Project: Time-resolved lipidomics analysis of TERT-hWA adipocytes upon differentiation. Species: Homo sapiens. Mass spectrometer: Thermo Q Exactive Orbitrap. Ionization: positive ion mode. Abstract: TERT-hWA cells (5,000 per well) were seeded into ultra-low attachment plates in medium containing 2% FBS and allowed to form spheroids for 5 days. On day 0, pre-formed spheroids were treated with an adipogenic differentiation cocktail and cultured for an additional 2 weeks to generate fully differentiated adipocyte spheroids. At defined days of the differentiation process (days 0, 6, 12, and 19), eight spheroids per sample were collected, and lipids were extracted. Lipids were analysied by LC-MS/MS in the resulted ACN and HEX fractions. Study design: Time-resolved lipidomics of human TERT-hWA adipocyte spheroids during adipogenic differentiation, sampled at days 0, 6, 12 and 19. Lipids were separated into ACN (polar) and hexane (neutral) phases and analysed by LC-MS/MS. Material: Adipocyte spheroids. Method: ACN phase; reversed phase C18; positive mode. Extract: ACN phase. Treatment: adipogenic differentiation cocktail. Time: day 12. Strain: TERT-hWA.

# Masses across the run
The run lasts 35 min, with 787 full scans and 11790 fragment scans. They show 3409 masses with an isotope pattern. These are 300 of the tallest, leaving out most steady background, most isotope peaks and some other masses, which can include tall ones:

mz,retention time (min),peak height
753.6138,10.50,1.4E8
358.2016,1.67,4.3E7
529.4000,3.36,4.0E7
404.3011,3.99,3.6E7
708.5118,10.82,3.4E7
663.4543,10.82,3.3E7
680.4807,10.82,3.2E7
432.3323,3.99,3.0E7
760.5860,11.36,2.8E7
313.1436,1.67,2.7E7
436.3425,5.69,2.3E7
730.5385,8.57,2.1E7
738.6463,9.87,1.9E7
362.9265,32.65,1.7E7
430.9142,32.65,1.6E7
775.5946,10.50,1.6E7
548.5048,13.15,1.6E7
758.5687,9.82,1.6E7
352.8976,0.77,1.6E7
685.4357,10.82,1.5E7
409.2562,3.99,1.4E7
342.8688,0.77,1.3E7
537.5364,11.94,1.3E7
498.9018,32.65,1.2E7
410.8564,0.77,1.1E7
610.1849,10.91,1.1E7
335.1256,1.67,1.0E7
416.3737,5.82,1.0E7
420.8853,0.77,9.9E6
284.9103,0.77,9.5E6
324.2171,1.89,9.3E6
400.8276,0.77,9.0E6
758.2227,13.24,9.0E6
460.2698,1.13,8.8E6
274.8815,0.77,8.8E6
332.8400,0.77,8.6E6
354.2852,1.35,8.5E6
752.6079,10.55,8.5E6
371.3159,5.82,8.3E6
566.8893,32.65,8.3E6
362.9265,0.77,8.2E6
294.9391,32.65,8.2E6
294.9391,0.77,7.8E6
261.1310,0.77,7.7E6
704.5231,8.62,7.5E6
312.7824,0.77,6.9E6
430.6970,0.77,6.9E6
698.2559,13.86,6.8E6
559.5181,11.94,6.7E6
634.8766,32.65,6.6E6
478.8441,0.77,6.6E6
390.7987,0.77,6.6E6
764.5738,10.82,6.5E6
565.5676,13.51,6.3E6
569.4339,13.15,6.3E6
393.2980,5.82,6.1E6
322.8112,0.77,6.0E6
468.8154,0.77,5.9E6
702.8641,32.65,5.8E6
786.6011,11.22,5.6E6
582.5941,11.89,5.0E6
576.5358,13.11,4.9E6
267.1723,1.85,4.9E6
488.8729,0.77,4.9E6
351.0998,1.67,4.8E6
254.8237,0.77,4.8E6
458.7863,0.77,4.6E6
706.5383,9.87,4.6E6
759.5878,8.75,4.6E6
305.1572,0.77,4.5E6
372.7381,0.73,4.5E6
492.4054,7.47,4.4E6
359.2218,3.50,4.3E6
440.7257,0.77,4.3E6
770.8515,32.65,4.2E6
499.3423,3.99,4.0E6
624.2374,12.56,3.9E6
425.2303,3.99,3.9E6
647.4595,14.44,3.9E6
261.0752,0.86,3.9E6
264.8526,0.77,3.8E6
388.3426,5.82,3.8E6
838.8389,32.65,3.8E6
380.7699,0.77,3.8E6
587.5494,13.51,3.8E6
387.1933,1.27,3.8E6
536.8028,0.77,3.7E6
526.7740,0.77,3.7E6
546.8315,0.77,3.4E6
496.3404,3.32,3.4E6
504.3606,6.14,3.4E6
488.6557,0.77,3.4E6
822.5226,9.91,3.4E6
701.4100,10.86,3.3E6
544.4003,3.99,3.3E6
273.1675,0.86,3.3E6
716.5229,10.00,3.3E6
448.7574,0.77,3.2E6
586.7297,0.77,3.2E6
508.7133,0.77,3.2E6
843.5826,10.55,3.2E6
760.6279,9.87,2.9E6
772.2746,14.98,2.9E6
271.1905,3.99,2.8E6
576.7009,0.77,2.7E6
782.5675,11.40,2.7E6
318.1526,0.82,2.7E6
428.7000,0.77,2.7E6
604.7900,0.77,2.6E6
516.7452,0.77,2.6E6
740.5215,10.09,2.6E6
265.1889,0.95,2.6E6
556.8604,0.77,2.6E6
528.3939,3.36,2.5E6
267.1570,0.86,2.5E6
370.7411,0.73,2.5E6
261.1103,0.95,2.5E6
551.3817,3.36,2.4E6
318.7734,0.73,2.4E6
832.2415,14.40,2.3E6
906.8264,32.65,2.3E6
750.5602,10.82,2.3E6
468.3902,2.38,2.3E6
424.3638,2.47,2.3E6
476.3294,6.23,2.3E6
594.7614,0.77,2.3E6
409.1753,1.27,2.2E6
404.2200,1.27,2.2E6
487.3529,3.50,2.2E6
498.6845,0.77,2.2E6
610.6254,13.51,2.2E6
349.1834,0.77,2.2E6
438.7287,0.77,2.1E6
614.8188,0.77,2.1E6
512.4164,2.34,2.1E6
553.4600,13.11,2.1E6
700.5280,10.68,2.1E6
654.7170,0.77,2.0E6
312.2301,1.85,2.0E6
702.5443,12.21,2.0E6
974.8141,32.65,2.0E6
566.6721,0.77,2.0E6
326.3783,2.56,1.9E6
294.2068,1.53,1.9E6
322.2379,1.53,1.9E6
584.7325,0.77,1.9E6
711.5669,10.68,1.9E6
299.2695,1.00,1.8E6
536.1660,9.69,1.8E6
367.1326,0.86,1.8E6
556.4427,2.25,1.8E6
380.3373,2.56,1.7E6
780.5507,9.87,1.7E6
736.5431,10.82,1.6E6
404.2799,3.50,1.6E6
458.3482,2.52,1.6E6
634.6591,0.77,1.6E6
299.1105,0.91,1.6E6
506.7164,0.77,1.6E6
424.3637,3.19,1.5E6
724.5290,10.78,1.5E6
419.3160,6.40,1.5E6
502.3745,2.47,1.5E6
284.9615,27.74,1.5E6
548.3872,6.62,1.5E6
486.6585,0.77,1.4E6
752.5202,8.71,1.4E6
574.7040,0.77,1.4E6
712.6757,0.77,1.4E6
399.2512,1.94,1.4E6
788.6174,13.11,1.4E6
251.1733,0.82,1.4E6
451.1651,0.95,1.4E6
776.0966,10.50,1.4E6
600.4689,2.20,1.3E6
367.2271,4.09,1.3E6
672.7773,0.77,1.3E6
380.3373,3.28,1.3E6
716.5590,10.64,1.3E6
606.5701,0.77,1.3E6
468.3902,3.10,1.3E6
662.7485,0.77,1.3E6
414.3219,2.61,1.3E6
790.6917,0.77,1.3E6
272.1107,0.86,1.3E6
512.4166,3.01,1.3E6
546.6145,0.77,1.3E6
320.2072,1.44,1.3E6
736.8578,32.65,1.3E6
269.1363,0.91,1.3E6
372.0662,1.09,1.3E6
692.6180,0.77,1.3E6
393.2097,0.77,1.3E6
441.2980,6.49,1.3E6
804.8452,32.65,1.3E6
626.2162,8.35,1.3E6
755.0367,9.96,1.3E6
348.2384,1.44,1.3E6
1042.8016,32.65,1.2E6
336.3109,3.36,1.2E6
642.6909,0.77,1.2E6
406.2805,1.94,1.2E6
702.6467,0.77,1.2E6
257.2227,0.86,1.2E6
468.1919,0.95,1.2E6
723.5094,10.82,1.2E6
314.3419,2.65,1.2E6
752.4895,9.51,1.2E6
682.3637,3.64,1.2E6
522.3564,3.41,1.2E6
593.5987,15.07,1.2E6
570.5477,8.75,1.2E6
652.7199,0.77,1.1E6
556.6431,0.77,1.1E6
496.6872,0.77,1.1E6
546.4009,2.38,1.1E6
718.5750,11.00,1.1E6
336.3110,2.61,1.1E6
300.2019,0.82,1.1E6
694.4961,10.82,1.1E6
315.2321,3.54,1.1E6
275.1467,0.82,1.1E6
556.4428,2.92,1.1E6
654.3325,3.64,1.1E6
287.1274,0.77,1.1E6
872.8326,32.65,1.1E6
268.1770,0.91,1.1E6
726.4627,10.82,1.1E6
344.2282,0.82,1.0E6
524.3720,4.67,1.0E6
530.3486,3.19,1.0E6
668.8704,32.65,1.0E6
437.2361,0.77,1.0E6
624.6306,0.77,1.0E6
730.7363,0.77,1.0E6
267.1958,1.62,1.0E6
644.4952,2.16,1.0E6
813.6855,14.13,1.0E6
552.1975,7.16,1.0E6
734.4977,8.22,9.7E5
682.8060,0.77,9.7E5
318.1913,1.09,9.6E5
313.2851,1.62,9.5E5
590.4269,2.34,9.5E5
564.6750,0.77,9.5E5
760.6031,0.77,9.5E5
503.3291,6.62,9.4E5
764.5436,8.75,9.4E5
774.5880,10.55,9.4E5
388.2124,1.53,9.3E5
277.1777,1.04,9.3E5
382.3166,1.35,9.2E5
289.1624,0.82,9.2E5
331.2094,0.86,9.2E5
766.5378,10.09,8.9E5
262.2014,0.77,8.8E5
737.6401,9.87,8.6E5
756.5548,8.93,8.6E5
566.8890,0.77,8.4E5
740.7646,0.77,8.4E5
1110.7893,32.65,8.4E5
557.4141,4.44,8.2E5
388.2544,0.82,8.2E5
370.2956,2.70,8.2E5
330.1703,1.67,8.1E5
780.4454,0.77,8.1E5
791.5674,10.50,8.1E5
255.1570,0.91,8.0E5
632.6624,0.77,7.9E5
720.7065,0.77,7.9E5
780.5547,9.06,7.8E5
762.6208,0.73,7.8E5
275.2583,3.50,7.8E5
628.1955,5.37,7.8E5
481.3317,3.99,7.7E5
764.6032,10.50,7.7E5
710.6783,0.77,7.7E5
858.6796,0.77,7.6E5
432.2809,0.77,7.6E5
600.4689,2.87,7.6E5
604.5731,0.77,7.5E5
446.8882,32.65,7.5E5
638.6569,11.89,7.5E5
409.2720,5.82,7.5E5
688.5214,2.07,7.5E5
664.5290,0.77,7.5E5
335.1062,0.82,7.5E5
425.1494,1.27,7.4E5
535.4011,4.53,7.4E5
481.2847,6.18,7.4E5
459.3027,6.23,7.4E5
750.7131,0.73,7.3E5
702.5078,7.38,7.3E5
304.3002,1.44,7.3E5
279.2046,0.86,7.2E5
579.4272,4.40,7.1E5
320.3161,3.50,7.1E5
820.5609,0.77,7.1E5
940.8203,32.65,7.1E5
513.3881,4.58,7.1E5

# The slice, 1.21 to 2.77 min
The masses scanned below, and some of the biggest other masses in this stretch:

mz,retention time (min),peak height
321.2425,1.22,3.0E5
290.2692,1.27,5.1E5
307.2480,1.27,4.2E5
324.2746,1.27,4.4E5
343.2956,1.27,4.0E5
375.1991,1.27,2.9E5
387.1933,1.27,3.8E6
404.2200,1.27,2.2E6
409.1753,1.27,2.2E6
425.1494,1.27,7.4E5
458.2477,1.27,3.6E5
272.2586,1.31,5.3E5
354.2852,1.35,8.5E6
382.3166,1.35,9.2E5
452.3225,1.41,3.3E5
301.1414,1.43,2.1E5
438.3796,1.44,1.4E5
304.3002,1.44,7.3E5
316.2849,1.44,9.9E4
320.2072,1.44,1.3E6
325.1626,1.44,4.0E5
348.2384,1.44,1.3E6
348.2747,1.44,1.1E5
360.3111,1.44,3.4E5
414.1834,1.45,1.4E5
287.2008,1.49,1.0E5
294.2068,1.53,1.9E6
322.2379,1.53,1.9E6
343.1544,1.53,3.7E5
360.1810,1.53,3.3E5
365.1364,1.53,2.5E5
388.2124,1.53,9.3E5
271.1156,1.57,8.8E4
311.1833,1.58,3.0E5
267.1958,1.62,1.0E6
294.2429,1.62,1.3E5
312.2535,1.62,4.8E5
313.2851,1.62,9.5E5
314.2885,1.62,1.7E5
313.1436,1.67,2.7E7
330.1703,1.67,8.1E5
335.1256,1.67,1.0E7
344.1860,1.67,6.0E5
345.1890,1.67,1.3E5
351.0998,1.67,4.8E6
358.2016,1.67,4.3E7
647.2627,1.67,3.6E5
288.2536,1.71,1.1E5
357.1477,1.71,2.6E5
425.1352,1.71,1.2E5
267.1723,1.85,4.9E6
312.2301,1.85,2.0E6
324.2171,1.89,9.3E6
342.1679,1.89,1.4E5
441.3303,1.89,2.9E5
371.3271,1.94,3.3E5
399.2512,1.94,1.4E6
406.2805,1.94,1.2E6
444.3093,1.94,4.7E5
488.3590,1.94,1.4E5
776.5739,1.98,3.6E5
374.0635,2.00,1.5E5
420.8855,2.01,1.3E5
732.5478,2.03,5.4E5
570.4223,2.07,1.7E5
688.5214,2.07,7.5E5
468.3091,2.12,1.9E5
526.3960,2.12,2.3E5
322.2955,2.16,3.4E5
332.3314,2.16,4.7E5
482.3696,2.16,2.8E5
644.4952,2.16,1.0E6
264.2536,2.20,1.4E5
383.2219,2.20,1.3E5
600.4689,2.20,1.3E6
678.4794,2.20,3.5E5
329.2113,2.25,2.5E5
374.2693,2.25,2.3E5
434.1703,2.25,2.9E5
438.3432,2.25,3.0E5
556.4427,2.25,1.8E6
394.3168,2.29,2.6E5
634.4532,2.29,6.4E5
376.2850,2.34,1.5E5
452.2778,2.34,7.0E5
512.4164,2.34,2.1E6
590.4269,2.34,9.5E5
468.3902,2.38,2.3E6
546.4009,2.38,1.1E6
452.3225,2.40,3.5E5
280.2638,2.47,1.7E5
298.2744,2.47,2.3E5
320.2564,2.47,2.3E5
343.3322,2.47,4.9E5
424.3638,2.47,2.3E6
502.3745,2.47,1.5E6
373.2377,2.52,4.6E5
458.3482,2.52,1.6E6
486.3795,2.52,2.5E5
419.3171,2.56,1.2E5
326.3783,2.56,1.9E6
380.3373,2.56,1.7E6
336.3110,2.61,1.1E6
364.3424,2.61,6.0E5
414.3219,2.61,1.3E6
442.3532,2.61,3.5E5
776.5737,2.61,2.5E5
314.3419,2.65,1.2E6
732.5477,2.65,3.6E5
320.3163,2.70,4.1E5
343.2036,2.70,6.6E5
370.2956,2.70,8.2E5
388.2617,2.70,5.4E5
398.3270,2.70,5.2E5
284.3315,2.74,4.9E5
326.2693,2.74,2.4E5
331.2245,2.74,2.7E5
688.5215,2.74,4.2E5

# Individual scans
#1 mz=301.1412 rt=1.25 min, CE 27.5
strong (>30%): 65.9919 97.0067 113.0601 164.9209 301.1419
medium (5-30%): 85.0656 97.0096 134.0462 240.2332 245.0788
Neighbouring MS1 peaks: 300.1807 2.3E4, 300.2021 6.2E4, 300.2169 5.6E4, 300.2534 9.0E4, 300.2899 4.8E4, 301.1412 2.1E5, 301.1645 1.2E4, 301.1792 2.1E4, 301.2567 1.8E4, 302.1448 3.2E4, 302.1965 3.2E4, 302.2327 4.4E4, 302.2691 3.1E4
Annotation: Ion formula probably C16H22NaO4+. This scan alone may not settle the call. Much of the strong signal is not assigned to this ion.

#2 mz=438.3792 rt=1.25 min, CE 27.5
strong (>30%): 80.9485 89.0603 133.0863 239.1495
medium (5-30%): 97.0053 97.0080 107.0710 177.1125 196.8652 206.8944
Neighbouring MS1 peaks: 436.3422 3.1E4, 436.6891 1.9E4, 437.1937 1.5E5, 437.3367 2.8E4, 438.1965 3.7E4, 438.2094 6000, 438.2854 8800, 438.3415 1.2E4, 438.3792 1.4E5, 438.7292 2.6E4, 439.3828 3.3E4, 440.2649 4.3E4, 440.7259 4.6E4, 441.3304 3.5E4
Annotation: Ion C23H52NO6+, likely [M+NH4]+ of C23H48O6; structure open. Likely class: Organooxygen compounds. This scan alone may not settle the call.
Fragment ions:
107.0710 C4H11O3+
239.1495 C10H23O6+
Possible structures for C23H48O6 [M+NH4]+ (probability):
0.25 2-[2-[2-[2-(2-tridecoxyethoxy)ethoxy]ethoxy]ethoxy]ethanol, CCCCCCCCCCCCCOCCOCCOCCOCCOCCO
0.04 CCCCCCCCCCCC(C)OCCOCCOCCOCCOCCO (in silico)
0.71 other

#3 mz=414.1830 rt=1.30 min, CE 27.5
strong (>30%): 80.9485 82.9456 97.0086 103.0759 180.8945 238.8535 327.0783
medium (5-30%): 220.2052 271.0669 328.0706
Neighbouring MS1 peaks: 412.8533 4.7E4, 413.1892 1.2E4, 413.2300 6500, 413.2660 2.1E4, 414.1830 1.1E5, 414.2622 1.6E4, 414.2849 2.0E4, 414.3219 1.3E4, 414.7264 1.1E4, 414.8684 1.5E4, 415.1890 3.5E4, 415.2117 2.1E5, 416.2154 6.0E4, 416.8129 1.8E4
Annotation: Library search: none. Formula: undetermined. Low-mass fragments fit 103.0759 C5H11O2+.

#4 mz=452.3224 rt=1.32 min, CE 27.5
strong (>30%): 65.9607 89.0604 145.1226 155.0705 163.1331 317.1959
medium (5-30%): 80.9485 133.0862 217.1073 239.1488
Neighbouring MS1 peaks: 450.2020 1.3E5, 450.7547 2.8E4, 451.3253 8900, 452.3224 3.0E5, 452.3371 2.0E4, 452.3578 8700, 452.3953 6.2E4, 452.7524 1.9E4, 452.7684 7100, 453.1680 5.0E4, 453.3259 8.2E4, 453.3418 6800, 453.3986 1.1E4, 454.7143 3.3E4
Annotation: Tentatively Bis[2-(2-butoxyethoxy)ethyl] hexandioate, CCCCOCCOCCOC(=O)CCCCC(=O)OCCOCCOCCCC (C22H42O8, [M+NH4]+).
Fragment ions:
89.0604 C4H9O2+
133.0862 C6H13O3+
145.1226 C8H17O2+
155.0705 C8H11O3+
163.1331 C8H19O3+
217.1073 C10H17O5+
239.1488 C10H23O6+
Possible structures for C22H42O8 [M+NH4]+ (probability):
0.69 Bis[2-(2-butoxyethoxy)ethyl] hexandioate, CCCCOCCOCCOC(=O)CCCCC(=O)OCCOCCOCCCC
0.31 other

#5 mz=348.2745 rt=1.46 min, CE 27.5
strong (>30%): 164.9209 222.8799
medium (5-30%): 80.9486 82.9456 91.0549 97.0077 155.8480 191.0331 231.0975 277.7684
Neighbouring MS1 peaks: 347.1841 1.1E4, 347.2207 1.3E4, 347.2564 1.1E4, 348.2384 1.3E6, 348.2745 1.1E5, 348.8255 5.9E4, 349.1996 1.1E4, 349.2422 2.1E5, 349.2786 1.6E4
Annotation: Ion formula probably C18H38NO5+. Another ion of the same compound would help confirm this. Much of the strong signal is not assigned to this ion. The spectrum may be mixed.

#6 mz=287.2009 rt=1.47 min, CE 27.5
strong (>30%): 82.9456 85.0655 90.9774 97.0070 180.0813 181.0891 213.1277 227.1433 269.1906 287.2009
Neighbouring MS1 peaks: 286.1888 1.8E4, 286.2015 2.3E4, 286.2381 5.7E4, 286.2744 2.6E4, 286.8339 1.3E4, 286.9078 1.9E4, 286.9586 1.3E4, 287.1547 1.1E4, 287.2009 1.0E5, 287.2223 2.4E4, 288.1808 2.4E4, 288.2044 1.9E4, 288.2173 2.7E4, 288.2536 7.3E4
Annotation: Ion formula probably C19H27O2+. This spectrum alone may not be enough to confirm it. The spectrum may be mixed.

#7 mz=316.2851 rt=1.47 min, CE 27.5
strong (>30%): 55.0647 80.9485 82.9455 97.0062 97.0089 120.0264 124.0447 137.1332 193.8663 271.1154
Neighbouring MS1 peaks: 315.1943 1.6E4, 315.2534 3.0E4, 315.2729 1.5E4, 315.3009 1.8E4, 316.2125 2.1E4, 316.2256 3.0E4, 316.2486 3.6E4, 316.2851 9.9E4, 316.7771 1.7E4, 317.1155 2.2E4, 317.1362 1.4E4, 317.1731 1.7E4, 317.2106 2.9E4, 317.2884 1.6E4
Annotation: Ion formula probably C18H38NO3+. Much of the strong signal is not assigned to this ion. The spectrum may be mixed.

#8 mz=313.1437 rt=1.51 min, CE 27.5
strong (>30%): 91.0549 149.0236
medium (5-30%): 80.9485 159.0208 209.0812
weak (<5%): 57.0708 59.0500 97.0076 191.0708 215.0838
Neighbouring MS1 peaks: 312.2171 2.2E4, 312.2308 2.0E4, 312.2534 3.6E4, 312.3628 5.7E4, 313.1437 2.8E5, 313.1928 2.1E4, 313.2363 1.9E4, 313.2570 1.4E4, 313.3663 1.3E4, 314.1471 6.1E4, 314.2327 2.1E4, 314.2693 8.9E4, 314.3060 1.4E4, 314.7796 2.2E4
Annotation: [M+H]+ of C19H20O4; probably Benzyl butyl phthalate, CCCCOC(=O)c1ccccc1C(=O)OCc1ccccc1 or a near isomer. Likely class: Benzene and substituted derivatives.
Fragment ions:
91.0549 C7H7+
149.0236 C8H5O3+
191.0708 C11H11O3+
209.0812 C11H13O4+

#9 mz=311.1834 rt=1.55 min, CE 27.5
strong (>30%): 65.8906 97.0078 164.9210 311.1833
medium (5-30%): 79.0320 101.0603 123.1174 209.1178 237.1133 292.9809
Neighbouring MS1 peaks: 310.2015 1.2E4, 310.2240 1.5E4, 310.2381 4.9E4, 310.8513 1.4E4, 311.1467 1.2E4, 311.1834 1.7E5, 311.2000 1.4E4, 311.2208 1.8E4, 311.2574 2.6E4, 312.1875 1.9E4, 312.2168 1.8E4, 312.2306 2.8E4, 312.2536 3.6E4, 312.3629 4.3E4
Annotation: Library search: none. Formula: undetermined. Low-mass fragments fit 123.1174 C9H15+, 101.0603 C5H9O2+.

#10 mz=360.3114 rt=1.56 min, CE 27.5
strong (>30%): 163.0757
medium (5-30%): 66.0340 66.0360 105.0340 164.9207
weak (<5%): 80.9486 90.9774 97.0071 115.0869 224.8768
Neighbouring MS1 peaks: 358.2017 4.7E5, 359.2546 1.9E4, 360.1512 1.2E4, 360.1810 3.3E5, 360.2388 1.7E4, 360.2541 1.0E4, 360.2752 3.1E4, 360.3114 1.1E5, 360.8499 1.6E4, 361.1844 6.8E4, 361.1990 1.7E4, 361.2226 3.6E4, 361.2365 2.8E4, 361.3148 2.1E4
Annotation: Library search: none. Tentative formulas, best first: C20H42NO4+ 0.75. Low-mass fragments fit 66.0340 C4H4N+. The spectrum may be mixed.

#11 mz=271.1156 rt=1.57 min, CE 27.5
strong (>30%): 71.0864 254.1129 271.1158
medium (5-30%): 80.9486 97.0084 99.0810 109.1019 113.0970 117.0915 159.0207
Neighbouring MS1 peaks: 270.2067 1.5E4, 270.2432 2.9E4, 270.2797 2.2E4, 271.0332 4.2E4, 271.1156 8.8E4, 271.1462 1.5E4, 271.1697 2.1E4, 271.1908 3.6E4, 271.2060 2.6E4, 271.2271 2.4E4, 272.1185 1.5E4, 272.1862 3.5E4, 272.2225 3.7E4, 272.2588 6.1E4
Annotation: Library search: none. Formula: undetermined. Low-mass fragments fit 117.0915 C6H13O2+, 109.1019 C8H13+, 99.0810 C6H11O+. The spectrum may be mixed.

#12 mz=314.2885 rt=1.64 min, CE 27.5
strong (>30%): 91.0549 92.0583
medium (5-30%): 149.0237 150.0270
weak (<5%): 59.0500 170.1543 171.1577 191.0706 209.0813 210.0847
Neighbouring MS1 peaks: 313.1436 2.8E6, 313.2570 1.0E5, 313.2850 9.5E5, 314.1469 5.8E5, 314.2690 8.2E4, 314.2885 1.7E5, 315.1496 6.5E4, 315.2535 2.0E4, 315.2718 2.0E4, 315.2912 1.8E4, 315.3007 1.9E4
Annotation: Ion C18H37N2O2+, likely [M+H]+ of C18H36N2O2; structure open. The selected precursor is its M+1 isotope peak. The spectrum may be mixed.

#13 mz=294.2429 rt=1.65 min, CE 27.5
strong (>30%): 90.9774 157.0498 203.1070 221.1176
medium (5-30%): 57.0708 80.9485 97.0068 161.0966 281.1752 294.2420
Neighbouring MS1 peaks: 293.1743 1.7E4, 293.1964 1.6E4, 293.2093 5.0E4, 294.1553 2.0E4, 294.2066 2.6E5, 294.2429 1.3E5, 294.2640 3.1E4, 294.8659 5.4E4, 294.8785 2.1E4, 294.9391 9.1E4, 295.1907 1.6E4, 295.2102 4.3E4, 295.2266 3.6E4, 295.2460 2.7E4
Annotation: Ion formula probably C18H32NO2+. Another ion of the same compound would help confirm this. Much of the strong signal is not assigned to this ion. The spectrum may be mixed.

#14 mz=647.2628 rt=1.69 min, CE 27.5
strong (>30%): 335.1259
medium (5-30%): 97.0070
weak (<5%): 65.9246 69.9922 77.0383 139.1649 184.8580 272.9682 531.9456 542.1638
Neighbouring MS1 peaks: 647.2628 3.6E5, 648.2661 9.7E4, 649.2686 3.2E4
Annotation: Elutes with scan 8, and together they fit one molecule, C19H20O4, as [M+H]+ there and [2M+Na]+ here. [2M+Na]+ of C19H20O4; probably Benzyl butyl phthalate, CCCCOC(=O)c1ccccc1C(=O)OCc1ccccc1 or a near isomer. Likely class: Benzene and substituted derivatives. Another ion of the same compound would help confirm this.
Fragment ions:
335.1259 C19H20NaO4+

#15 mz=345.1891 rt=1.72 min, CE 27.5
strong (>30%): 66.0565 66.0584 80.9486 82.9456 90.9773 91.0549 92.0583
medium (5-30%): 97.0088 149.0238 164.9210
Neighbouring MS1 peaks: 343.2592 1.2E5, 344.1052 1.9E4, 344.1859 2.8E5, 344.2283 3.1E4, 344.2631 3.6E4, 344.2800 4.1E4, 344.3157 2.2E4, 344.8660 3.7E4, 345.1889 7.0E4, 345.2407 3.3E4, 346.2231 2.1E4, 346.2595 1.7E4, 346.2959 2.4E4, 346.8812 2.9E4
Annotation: Ion formula probably C20H26NO4+. The selected precursor is its M+1 isotope peak. The spectrum may be mixed.

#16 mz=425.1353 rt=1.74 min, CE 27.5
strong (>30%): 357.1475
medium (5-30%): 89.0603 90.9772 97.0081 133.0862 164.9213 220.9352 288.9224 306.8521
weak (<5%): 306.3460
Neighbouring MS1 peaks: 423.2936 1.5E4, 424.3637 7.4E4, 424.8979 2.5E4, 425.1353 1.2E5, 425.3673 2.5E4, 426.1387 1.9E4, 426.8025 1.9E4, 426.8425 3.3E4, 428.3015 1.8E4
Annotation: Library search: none. Formula: undetermined. Low-mass fragments fit 133.0862 C6H13O3+, 89.0603 C4H9O2+.

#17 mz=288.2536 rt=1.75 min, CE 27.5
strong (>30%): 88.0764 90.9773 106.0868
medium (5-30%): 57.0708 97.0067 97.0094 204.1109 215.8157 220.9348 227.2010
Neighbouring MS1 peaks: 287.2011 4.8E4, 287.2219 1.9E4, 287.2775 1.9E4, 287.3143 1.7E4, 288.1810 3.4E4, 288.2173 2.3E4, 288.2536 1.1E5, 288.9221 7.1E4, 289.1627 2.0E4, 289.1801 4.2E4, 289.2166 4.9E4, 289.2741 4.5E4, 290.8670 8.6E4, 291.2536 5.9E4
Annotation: [M+H]+ of C16H33NO3: Lauryl diethanolamide, CCCCCCCCCCCC(=O)N(CCO)CCO, or an isomer much like it. Likely class: Fatty Acyls.
Fragment ions:
57.0708 C4H9+
88.0764 C4H10NO+
106.0868 C4H12NO2+
227.2010 C14H27O2+

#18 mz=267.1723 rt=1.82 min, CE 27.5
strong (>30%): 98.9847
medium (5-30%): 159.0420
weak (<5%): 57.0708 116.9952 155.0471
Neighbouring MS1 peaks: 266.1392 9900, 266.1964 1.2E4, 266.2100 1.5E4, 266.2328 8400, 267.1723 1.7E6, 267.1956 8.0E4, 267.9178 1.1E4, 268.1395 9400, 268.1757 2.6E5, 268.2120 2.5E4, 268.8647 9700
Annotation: [M+H]+, C12H27O4P, CCCCOP(=O)(OCCCC)OCCCC, Tributyl phosphate [level 2]. (Organic acids and derivatives / Organic phosphoric acids and derivatives).
Fragment ions:
57.0708 C4H9+
98.9847 H4O4P+
155.0471 C4H12O4P+

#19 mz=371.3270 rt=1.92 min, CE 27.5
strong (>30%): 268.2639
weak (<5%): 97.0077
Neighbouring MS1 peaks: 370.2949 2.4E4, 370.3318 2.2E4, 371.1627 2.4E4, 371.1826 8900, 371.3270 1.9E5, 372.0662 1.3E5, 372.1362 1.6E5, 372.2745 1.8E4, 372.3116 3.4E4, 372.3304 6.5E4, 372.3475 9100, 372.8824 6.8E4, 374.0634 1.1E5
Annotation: Composition C21H43N2O3+; not identified further.
Fragment ions:
268.2639 C17H34NO+

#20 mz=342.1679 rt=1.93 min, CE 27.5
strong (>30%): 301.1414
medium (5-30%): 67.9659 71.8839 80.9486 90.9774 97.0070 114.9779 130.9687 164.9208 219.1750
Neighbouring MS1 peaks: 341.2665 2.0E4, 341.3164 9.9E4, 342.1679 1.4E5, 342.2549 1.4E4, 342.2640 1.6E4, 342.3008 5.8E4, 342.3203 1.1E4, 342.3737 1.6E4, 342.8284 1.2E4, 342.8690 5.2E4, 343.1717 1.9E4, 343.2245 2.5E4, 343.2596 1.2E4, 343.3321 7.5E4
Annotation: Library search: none. Tentative formulas, best first: C13H29NO7P+ 0.14.

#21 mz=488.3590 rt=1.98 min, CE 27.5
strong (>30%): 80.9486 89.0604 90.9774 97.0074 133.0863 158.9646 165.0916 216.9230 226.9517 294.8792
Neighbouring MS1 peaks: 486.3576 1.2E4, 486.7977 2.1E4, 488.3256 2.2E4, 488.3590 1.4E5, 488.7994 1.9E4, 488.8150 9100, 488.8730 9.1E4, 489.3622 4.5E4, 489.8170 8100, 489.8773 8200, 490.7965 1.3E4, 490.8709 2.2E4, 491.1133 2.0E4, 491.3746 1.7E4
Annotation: Composition C26H50NO7+; not identified further. Much of the strong signal is not assigned to this ion.

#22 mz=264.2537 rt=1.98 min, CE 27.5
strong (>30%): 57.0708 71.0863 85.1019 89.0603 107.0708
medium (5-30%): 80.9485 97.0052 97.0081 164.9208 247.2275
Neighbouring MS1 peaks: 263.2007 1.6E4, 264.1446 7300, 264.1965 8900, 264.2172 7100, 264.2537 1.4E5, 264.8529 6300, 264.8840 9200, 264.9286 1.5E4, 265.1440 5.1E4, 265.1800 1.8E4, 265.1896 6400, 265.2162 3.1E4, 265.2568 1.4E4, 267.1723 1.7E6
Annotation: Ion C14H34NO3+, likely [M+NH4]+ of C14H30O3; structure open. Likely class: Organooxygen compounds.
Fragment ions:
57.0708 C4H9+
71.0863 C5H11+
85.1019 C6H13+
107.0708 C4H11O3+
247.2275 C14H31O3+
Possible structures for C14H30O3 [M+NH4]+ (probability):
0.49 2-(2-decoxyethoxy)ethanol, CCCCCCCCCCOCCOCCO
0.09 2-[2-(8-methylnonoxy)ethoxy]ethanol, CC(C)CCCCCCCOCCOCCO
0.05 2-[2-(7-methylnonoxy)ethoxy]ethanol, CCC(C)CCCCCCOCCOCCO
0.04 2-[2-(3-methylnonoxy)ethoxy]ethanol, CCCCCCC(C)CCOCCOCCO
0.33 other

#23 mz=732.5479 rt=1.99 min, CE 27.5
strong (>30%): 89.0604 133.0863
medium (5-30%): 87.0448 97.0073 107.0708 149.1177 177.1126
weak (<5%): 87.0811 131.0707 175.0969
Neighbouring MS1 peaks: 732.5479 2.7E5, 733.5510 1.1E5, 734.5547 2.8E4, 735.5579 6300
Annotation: [M+NH4]+ of C36H74O13; a weak lead is CCCCCCCCCCCCOCCOCCOCCOCCOCCOCCOCCOCCOCCOCCOCCOCCO or something close to it. Likely class: Organooxygen compounds.
Fragment ions:
87.0448 C4H7O2+
89.0604 C4H9O2+
107.0708 C4H11O3+
133.0863 C6H13O3+
149.1177 C7H17O3+
177.1126 C8H17O4+

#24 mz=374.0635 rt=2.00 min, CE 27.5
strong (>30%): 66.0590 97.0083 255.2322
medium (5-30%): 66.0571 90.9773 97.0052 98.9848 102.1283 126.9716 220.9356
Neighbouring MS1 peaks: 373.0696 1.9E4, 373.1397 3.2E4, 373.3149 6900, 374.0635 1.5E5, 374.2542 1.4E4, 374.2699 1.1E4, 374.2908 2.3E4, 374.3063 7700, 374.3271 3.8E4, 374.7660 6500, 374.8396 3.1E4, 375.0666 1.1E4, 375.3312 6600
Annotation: Likely inorganic or metal-containing ion. This scan alone may not settle the call.

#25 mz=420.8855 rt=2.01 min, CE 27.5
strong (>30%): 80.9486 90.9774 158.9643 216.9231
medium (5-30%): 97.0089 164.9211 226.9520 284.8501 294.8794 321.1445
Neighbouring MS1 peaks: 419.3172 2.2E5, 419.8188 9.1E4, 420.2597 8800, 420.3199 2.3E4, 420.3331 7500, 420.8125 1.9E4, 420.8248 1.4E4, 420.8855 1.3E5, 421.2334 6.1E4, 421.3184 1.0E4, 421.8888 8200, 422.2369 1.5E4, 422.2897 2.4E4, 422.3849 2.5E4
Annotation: Likely inorganic or metal-containing ion.

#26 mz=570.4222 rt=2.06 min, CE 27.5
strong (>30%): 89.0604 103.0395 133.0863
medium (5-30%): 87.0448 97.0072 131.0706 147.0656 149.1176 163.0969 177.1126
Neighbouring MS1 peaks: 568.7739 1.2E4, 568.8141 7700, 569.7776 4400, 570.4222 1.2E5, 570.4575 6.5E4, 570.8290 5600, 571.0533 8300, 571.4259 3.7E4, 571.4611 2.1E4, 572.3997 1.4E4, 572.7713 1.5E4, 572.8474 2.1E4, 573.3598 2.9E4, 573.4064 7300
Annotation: Ion C28H60NO10+, likely [M+NH4]+ of C28H56O10; structure open. Likely class: Carboxylic acids and derivatives.
Fragment ions:
87.0448 C4H7O2+
89.0604 C4H9O2+
103.0395 C4H7O3+
131.0706 C6H11O3+
133.0863 C6H13O3+
147.0656 C6H11O4+
149.1176 C7H17O3+
163.0969 C7H15O4+
177.1126 C8H17O4+
Possible structures for C28H56O10 [M+NH4]+ (probability):
0.12 CCCCCCCCCCCCOC(=O)COCCOCCOCCOCCOCCOCCOCCO (in silico)
0.05 CCCCCCCCCCCCOCCOCCOCCOCCOCCOCCOCCOCC(=O)O
0.83 other

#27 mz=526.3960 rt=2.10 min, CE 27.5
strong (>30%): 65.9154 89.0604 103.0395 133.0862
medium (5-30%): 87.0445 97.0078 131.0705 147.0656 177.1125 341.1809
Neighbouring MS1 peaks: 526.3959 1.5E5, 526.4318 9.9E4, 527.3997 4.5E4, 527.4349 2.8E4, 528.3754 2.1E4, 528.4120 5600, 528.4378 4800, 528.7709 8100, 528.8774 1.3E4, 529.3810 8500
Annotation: Ion C26H56NO9+, likely [M+NH4]+ of C26H52O9; structure open. Likely class: Carboxylic acids and derivatives.
Fragment ions:
87.0445 C4H7O2+
89.0604 C4H9O2+
103.0395 C4H7O3+
131.0705 C6H11O3+
133.0862 C6H13O3+
147.0656 C6H11O4+
177.1125 C8H17O4+
341.1809 C14H29O9+
Possible structures for C26H52O9 [M+NH4]+ (probability):
0.17 CCCCCCCCCCCCOCCOCCOCCOCCOCCOCCOCC(=O)O
0.06 CCCCCCCCOCCOCCOCCOCCOCCOCCOCC(=O)OC(C)(C)C
0.04 CCCCCCCCCCCCOC(=O)COCCOCCOCCOCCOCCOCCO (in silico)
0.73 other

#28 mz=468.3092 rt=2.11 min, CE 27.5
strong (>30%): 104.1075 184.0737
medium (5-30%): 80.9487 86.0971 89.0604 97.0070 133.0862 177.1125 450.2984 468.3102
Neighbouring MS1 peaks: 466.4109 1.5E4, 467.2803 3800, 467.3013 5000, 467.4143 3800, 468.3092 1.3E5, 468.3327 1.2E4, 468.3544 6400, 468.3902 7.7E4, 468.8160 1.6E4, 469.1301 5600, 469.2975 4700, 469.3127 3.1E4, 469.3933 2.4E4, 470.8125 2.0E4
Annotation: lysophosphatidylcholine; LPC 14:0; C22H46NO7P; [M+H]+.
Fragment ions:
86.0971 C5H12N+
89.0604 C4H9O2+
104.1075 C5H14NO+
133.0862 C6H13O3+
177.1125 C8H17O4+
184.0737 C5H15NO4P+
450.2984 C22H45NO6P+
468.3102 C22H47NO7P+ (precursor)

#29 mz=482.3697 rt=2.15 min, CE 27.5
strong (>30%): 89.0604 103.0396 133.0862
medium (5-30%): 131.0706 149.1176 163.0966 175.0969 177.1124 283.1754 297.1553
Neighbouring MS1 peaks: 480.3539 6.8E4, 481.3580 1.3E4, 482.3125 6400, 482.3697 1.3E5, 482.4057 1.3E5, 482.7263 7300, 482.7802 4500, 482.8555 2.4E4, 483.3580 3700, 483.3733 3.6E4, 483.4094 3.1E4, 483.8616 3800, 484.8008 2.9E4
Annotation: Ion C24H52NO8+, likely [M+NH4]+ of C24H48O8; structure open. Likely class: Carboxylic acids and derivatives.
Fragment ions:
89.0604 C4H9O2+
103.0396 C4H7O3+
131.0706 C6H11O3+
133.0862 C6H13O3+
149.1176 C7H17O3+
163.0966 C7H15O4+
175.0969 C8H15O4+
177.1124 C8H17O4+
283.1754 C12H27O7+
297.1553 C12H25O8+
Possible structures for C24H48O8 [M+NH4]+ (probability):
0.16 3,6,9,12,15,18-Hexaoxatriacontanoic acid, CCCCCCCCCCCCOCCOCCOCCOCCOCCOCC(=O)O
0.08 CCCCCCCCCCCCOC(=O)COCCOCCOCCOCCOCCO (in silico)
0.76 other

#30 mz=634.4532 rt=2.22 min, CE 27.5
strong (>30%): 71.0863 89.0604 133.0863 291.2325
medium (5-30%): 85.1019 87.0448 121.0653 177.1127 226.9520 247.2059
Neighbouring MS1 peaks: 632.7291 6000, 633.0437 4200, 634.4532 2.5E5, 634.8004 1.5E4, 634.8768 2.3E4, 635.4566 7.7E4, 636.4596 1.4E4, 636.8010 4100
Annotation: [M+NH4]+ of C33H60O10. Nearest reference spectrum Nonoxynol-9, C(COCCOCCOCCOCCO)OCCOCCOCCOCCOc1ccc(CCCCCCCCC)cc1; the fit is partial, so an isomer is as likely. Belongs to Benzenoids > Phenol ethers.
Fragment ions:
71.0863 C5H11+
85.1019 C6H13+
87.0448 C4H7O2+
89.0604 C4H9O2+
121.0653 C8H9O+
133.0863 C6H13O3+
177.1127 C8H17O4+
247.2059 C17H27O+
291.2325 C19H31O2+

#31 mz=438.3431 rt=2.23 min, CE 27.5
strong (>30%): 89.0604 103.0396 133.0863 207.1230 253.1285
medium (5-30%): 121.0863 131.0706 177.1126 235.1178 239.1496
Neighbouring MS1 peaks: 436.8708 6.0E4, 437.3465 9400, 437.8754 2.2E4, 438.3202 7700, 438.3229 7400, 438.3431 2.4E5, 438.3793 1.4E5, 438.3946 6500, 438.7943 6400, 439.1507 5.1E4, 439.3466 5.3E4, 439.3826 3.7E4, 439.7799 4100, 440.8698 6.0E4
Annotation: Ion C22H48NO7+, likely [M+NH4]+ of C22H44O7; structure open. Likely class: Carboxylic acids and derivatives.
Fragment ions:
89.0604 C4H9O2+
103.0396 C4H7O3+
121.0863 C5H13O3+
131.0706 C6H11O3+
133.0863 C6H13O3+
177.1126 C8H17O4+
207.1230 C9H19O5+
235.1178 C10H19O6+
239.1496 C10H23O6+
253.1285 C10H21O7+
Possible structures for C22H44O7 [M+NH4]+ (probability):
0.15 3,6,9,12,15-Pentaoxaheptacosanoicacid, CCCCCCCCCCCCOCCOCCOCCOCCOCC(=O)O
0.04 CCCCCCCCCCCCOC(=O)COCCOCCOCCOCCO (in silico)
0.81 other

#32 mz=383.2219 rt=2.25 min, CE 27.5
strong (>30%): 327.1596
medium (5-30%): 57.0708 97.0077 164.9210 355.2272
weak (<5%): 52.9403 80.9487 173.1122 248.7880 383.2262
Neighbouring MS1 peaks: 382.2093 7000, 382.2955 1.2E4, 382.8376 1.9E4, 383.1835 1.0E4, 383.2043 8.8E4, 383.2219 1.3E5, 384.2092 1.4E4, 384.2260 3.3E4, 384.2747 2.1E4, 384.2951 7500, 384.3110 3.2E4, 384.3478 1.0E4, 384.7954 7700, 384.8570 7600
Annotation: Ion formula probably C24H31O4+.
Fragment ions:
57.0708 C4H9+
327.1596 C20H23O4+
355.2272 C23H31O3+
383.2262 C24H31O4+ (precursor)

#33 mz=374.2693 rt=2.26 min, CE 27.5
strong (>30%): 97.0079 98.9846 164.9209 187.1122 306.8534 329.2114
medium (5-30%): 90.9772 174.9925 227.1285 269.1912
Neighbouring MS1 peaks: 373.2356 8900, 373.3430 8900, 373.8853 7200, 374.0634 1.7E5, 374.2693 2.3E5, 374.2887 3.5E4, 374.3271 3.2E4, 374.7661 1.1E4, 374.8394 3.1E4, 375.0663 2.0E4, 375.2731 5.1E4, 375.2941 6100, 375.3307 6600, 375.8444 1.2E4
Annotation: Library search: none. Formula: undetermined. Mass differences fit C2H7N to 329.2114. The spectrum may be mixed.

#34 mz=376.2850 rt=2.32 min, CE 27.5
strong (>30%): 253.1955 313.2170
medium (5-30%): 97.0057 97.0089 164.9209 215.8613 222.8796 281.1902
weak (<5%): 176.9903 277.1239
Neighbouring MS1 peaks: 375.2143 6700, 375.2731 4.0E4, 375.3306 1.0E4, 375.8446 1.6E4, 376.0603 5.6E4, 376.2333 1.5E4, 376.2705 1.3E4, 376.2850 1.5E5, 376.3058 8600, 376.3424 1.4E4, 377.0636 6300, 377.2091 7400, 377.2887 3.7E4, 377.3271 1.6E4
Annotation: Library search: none. Tentative formulas, best first: C23H38NO3+ 0.14.

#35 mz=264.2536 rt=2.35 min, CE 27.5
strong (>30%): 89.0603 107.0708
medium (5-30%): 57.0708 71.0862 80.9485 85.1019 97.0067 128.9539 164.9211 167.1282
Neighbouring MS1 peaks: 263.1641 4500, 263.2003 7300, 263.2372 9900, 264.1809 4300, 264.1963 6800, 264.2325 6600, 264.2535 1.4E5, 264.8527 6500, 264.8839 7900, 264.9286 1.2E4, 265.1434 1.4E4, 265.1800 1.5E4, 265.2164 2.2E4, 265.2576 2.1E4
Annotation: Ion C14H34NO3+, likely [M+NH4]+ of C14H30O3; structure open. Likely class: Organooxygen compounds.
Fragment ions:
57.0708 C4H9+
71.0862 C5H11+
85.1019 C6H13+
107.0708 C4H11O3+
Possible structures for C14H30O3 [M+NH4]+ (probability):
0.49 2-(2-decoxyethoxy)ethanol, CCCCCCCCCCOCCOCCO
0.09 2-[2-(8-methylnonoxy)ethoxy]ethanol, CC(C)CCCCCCCOCCOCCO
0.05 2-[2-(7-methylnonoxy)ethoxy]ethanol, CCC(C)CCCCCCOCCOCCO
0.04 2-[2-(3-methylnonoxy)ethoxy]ethanol, CCCCCCC(C)CCOCCOCCO
0.33 other

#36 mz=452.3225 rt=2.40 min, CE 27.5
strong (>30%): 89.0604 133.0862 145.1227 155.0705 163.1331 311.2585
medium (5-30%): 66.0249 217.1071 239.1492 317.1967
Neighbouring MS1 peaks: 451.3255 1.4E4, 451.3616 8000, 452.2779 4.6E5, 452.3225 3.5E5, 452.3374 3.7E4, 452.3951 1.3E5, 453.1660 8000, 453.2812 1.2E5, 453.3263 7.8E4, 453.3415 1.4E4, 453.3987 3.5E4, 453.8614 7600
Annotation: Composition C22H46NO8+; not identified further.
Fragment ions:
89.0604 C4H9O2+
133.0862 C6H13O3+
145.1227 C8H17O2+
155.0705 C8H11O3+
163.1331 C8H19O3+
217.1071 C10H17O5+
239.1492 C10H23O6+
311.2585 C19H35O3+

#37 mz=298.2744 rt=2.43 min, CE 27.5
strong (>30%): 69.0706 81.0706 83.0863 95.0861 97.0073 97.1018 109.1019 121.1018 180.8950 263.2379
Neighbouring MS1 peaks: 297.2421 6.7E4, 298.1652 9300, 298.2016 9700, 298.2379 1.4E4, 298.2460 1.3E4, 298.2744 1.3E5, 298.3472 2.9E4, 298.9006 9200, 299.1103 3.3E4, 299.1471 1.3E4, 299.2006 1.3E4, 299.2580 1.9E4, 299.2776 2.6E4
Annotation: Composition C18H36NO2+; not identified further.
Fragment ions:
69.0706 C5H9+
81.0706 C6H9+
83.0863 C6H11+
95.0861 C7H11+
97.1018 C7H13+
109.1019 C8H13+
121.1018 C9H13+
263.2379 C18H31O+

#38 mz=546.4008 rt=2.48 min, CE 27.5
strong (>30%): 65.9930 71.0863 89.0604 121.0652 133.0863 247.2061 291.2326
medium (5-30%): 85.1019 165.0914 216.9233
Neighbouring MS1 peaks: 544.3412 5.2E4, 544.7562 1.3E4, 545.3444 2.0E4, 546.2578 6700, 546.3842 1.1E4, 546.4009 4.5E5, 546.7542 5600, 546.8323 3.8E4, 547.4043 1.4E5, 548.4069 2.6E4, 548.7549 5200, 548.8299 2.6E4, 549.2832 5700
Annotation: Ion C29H56NO8+, likely [M+NH4]+ of C29H52O8; structure open. Likely class: Phenol ethers.
Fragment ions:
71.0863 C5H11+
85.1019 C6H13+
121.0652 C8H9O+
165.0914 C10H13O2+
247.2061 C17H27O+
291.2326 C19H31O2+
Possible structures for C29H52O8 [M+NH4]+ (probability):
0.49 CCCCCCCCCc1ccc(OCCOCCOCCOCCOCCOCCOCCO)cc1
0.06 CCCCCCC(C)(C)c1ccc(OCCOCCOCCOCCOCCOCCOCCO)cc1
0.05 CCC(C)CCC(CC)c1ccc(OCCOCCOCCOCCOCCOCCOCCO)cc1
0.03 CC(C)CCCCCCc1ccc(OCCOCCOCCOCCOCCOCCOCCO)cc1
0.37 other

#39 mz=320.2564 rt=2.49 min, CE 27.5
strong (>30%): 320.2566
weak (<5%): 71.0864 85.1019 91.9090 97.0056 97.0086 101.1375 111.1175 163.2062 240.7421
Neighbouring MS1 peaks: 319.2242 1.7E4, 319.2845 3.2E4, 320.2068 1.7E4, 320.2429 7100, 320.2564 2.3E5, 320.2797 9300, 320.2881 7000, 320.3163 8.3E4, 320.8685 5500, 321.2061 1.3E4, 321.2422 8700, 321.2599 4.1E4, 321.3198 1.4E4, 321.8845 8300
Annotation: Composition C18H35NNaO2+; not identified further. Another ion of the same compound would help confirm this.

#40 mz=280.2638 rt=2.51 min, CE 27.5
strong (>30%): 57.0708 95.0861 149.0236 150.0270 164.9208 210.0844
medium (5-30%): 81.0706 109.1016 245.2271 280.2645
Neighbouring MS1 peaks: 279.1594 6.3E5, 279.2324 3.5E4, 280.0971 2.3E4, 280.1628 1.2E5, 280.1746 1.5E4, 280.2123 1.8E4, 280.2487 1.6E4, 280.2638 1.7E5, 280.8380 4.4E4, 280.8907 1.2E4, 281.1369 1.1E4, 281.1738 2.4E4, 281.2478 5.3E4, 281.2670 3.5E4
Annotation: Ion formula probably C18H34NO+. The spectrum may be mixed.

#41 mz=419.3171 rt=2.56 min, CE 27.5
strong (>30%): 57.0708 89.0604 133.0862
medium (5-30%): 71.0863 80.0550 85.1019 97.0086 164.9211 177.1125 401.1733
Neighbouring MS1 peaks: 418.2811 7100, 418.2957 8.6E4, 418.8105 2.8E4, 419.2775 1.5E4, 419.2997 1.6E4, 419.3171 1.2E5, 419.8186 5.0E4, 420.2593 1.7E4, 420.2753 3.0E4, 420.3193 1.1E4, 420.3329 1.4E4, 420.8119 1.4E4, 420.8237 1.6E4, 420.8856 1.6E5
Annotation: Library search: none. Formula: undetermined. Low-mass fragments fit 133.0862 C6H13O3+, 85.1019 C6H13+. Commonly read as 133.0862 (polyethylene glycol unit), though other structures fit.

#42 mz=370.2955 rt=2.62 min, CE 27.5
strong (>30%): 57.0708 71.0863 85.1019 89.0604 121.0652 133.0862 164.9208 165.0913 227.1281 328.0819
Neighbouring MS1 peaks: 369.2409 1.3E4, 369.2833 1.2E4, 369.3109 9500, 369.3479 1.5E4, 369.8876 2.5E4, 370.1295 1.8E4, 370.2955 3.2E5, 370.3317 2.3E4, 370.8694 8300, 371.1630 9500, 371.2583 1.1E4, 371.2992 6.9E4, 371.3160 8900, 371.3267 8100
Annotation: Ion C21H40NO4+, likely [M+NH4]+ of C21H36O4; structure open.
Fragment ions:
57.0708 C4H9+
71.0863 C5H11+
85.1019 C6H13+
121.0652 C8H9O+
165.0913 C10H13O2+
227.1281 C12H19O4+

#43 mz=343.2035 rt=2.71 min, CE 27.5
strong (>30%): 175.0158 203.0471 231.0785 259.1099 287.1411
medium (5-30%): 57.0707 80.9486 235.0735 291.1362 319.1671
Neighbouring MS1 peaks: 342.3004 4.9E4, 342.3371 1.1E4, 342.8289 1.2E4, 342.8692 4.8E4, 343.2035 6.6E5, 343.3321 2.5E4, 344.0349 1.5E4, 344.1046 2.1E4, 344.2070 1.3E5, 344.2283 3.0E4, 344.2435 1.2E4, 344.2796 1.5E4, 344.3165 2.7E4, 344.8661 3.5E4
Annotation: Ion C18H32O4P+, likely [M+H]+ of C18H31O4P; structure open.
Fragment ions:
57.0707 C4H9+
175.0158 C6H8O4P+
203.0471 C8H12O4P+
231.0785 C10H16O4P+
259.1099 C12H20O4P+
287.1411 C14H24O4P+
Possible structures for C18H31O4P [M+H]+ (probability):
0.33 (2,4-ditert-butylphenyl) diethyl phosphate, CCOP(=O)(OCC)Oc1ccc(C(C)(C)C)cc1C(C)(C)C
0.13 2,6-ditert-butyl-4-diethoxyphosphorylphenol, CCOP(=O)(OCC)c1cc(C(C)(C)C)c(O)c(C(C)(C)C)c1
0.54 other

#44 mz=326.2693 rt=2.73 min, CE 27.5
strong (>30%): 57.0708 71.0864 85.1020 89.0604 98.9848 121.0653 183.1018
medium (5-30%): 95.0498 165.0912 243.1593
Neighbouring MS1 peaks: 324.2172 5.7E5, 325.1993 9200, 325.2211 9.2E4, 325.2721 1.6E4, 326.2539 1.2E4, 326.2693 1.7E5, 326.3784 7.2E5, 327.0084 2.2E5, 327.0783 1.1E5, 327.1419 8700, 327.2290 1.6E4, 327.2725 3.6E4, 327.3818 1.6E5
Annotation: Ion C19H36NO3+, likely [M+NH4]+ of C19H32O3; structure open.
Fragment ions:
57.0708 C4H9+
71.0864 C5H11+
85.1020 C6H13+
95.0498 C6H7O+
121.0653 C8H9O+
165.0912 C10H13O2+
183.1018 C10H15O3+
Possible structures for C19H32O3 [M+NH4]+ (probability):
0.15 2-[2-[4-(2-methyloctan-2-yl)phenoxy]ethoxy]ethanol, CCCCCCC(C)(C)c1ccc(OCCOCCO)cc1
0.07 2-[2-(4-nonylphenoxy)ethoxy]ethanol, CCCCCCCCCc1ccc(OCCOCCO)cc1
0.03 2-[2-(4-nonan-2-ylphenoxy)ethoxy]ethanol, CCCCCCCC(C)c1ccc(OCCOCCO)cc1
0.75 other

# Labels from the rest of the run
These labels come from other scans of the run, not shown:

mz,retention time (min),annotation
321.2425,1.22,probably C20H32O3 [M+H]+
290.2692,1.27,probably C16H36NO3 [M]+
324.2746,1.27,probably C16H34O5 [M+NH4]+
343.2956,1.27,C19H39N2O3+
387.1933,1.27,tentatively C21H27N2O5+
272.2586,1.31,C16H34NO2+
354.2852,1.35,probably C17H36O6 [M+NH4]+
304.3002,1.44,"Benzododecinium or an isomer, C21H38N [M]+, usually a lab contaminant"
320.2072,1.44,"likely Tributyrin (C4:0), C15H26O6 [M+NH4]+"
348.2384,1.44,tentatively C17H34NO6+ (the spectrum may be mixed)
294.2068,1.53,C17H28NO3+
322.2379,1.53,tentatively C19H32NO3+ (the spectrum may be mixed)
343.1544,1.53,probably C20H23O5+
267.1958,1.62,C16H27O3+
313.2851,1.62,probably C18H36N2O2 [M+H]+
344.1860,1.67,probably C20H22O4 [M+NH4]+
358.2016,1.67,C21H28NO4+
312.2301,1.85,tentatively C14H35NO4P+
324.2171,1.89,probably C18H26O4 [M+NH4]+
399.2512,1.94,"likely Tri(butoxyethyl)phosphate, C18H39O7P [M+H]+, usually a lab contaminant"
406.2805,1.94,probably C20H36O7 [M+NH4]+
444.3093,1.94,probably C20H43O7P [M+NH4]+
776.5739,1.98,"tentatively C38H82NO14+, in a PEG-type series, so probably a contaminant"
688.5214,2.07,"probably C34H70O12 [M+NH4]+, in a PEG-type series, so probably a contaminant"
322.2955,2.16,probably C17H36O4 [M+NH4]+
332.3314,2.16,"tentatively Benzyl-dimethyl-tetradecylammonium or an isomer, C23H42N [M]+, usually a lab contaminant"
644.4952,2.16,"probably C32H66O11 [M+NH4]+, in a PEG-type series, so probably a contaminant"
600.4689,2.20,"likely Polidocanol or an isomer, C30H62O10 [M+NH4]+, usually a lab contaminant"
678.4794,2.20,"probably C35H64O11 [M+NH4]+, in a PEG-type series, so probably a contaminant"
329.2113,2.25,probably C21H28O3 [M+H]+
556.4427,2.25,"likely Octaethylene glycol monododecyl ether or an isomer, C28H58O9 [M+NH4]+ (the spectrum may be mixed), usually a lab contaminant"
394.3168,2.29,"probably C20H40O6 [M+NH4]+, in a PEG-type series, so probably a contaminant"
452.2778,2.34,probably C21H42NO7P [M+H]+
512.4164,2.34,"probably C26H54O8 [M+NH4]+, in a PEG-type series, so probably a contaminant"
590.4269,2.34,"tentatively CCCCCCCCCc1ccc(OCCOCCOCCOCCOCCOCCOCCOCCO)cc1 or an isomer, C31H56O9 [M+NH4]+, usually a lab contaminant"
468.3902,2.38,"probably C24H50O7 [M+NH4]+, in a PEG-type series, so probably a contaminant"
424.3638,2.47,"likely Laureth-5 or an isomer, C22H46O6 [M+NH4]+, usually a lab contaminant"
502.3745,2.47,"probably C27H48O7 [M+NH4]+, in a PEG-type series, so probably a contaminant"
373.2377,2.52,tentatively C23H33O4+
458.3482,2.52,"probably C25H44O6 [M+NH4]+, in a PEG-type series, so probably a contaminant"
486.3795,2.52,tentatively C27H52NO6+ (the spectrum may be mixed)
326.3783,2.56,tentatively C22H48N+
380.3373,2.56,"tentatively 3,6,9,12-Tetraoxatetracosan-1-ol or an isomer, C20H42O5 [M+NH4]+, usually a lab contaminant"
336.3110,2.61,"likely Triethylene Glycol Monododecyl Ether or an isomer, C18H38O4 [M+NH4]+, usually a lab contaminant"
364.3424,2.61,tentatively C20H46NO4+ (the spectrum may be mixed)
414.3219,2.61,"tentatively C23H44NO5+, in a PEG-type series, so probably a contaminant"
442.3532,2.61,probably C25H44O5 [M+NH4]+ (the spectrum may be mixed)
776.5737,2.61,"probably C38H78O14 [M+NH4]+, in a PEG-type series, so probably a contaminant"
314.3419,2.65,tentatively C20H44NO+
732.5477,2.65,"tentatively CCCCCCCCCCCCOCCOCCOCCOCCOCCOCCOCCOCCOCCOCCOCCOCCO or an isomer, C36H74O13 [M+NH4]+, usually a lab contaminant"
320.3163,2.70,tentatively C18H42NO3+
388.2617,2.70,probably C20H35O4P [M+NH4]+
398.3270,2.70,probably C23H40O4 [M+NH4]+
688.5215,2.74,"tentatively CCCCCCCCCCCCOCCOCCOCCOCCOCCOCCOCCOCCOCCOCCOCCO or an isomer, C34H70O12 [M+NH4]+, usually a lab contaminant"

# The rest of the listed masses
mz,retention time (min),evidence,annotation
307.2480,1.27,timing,probably [M+H]+ of the molecule that gives 324.2746 (C16H34O5)
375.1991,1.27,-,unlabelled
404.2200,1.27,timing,probably [M+NH4]+ of the molecule that gives 387.1933 (tentatively C21H26N2O5)
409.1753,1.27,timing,probably [M+Na]+ of the molecule that gives 387.1933 (tentatively C21H26N2O5)
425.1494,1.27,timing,probably [M+K]+ of the molecule that gives 387.1933 (tentatively C21H26N2O5)
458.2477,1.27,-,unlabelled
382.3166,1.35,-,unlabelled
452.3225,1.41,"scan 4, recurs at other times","tentatively Bis[2-(2-butoxyethoxy)ethyl] hexandioate, C22H42O8 [M+NH4]+, usually a lab contaminant (perhaps background, or a peak's tail)"
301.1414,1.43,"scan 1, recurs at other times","tentatively C16H22NaO4+ (the spectrum may be mixed) (perhaps background, or a peak's tail)"
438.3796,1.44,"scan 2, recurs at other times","probably C23H48O6 [M+NH4]+ (perhaps background, or a peak's tail)"
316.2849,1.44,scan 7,tentatively C18H38NO3+ (the spectrum may be mixed)
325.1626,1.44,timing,probably [M+Na]+ of the molecule that gives 320.2072 (likely Tributyrin (C4:0))
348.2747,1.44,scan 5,tentatively C18H38NO5+ (the spectrum may be mixed)
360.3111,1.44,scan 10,unlabelled
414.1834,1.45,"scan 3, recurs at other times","unlabelled (perhaps background, or a peak's tail)"
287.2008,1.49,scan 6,tentatively C19H27O2+ (the spectrum may be mixed)
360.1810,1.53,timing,probably [M+NH4]+ of the molecule that gives 343.1544 (C20H22O5)
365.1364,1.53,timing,probably [M+Na]+ of the molecule that gives 343.1544 (C20H22O5)
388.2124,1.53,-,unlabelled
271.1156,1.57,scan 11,unlabelled
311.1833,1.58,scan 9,unlabelled
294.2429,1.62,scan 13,tentatively C18H32NO2+ (the spectrum may be mixed)
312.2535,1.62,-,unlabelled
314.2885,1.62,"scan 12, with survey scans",probably an isotope peak of 313.2851
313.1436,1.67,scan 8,"likely Benzyl butyl phthalate or an isomer, C19H20O4 [M+H]+, usually a lab contaminant"
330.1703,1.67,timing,"probably [M+NH4]+ of the molecule that gives 313.1436 (likely Benzyl butyl phthalate or an isomer), usually a lab contaminant"
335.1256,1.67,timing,"probably [M+Na]+ of the molecule that gives 313.1436 (likely Benzyl butyl phthalate or an isomer), usually a lab contaminant"
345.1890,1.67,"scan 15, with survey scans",probably an isotope peak of 344.1860
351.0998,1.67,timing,"probably [M+K]+ of the molecule that gives 313.1436 (likely Benzyl butyl phthalate or an isomer), usually a lab contaminant"
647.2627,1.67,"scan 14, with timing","probably [2M+Na]+ of the molecule that gives 313.1436 (likely Benzyl butyl phthalate or an isomer), usually a lab contaminant"
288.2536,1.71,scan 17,"Lauryl diethanolamide or an isomer, C16H33NO3 [M+H]+, usually a lab contaminant"
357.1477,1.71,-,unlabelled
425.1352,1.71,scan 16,unlabelled
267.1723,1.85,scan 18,"putatively Tributyl phosphate, C12H27O4P [M+H]+, usually a lab contaminant"
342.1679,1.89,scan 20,unlabelled
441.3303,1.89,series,"probably a PEG-type polymer or detergent, in a series 44.026 Da apart in neutral mass"
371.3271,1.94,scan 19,C21H43N2O3+
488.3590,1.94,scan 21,"probably C26H50NO7+ (the spectrum may be mixed), in a PEG-type series, so probably a contaminant"
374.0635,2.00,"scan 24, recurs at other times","probably an inorganic or metal-containing ion (perhaps background, or a peak's tail)"
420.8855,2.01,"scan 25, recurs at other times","probably an inorganic or metal-containing ion (perhaps background, or a peak's tail)"
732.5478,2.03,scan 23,"tentatively CCCCCCCCCCCCOCCOCCOCCOCCOCCOCCOCCOCCOCCOCCOCCOCCO or an isomer, C36H74O13 [M+NH4]+, usually a lab contaminant"
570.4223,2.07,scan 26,"probably C28H56O10 [M+NH4]+, in a PEG-type series, so probably a contaminant"
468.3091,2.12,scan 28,"LPC 14:0, C22H46NO7P [M+H]+"
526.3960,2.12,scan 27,"probably C26H52O9 [M+NH4]+, in a PEG-type series, so probably a contaminant"
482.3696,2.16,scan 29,"probably C24H48O8 [M+NH4]+, in a PEG-type series, so probably a contaminant"
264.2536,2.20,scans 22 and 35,probably C14H30O3 [M+NH4]+
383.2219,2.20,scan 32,tentatively C24H31O4+
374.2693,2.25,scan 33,unlabelled
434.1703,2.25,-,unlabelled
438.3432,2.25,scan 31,"probably C22H44O7 [M+NH4]+, in a PEG-type series, so probably a contaminant"
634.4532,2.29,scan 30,"tentatively Nonoxynol-9 or an isomer, C33H60O10 [M+NH4]+, usually a lab contaminant"
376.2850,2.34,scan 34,unlabelled
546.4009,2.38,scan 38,"probably C29H52O8 [M+NH4]+, in a PEG-type series, so probably a contaminant"
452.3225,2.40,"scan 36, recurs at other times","C22H46NO8+ (perhaps background, or a peak's tail)"
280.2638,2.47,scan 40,tentatively C18H34NO+ (the spectrum may be mixed)
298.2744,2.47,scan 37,C18H36NO2+
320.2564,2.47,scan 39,probably C18H35NNaO2+
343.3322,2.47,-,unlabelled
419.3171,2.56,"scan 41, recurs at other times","unlabelled (perhaps background, or a peak's tail)"
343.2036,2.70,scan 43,probably C18H31O4P [M+H]+
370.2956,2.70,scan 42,"probably C21H36O4 [M+NH4]+, in a PEG-type series, so probably a contaminant"
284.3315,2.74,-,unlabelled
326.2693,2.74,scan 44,"probably C19H32O3 [M+NH4]+, in a PEG-type series, so probably a contaminant"
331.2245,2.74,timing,"probably [M+Na]+ of the molecule that gives 326.2693 (C19H32O3), in a PEG-type series, so probably a contaminant"

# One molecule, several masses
- At 1.27 min, 2 masses probably come from one molecule, C16H34O5: 324.2746 [M+NH4]+ and 307.2480 [M+H]+.
- At 1.27 min, 4 masses probably come from one molecule, C21H26N2O5: 387.1933 [M+H]+, 409.1753 [M+Na]+, 404.2200 [M+NH4]+ and 425.1494 [M+K]+.
- At 1.44 min, 2 masses probably come from one molecule, likely Tributyrin (C4:0) (C15H26O6): 320.2072 [M+NH4]+ and 325.1626 [M+Na]+.
- At 1.53 min, 3 masses probably come from one molecule, C20H22O5: 343.1544 [M+H]+, 365.1364 [M+Na]+ and 360.1810 [M+NH4]+.
- At 1.67 min, 5 masses probably come from one molecule, likely Benzyl butyl phthalate or an isomer (C19H20O4), usually a lab contaminant: 313.1436 [M+H]+, 335.1256 [M+Na]+, 330.1703 [M+NH4]+, 351.0998 [M+K]+ and 647.2627 [2M+Na]+.
- At 2.74 min, 2 masses probably come from one molecule, C19H32O3, in a PEG-type series, so probably a contaminant: 326.2693 [M+NH4]+ and 331.2245 [M+Na]+.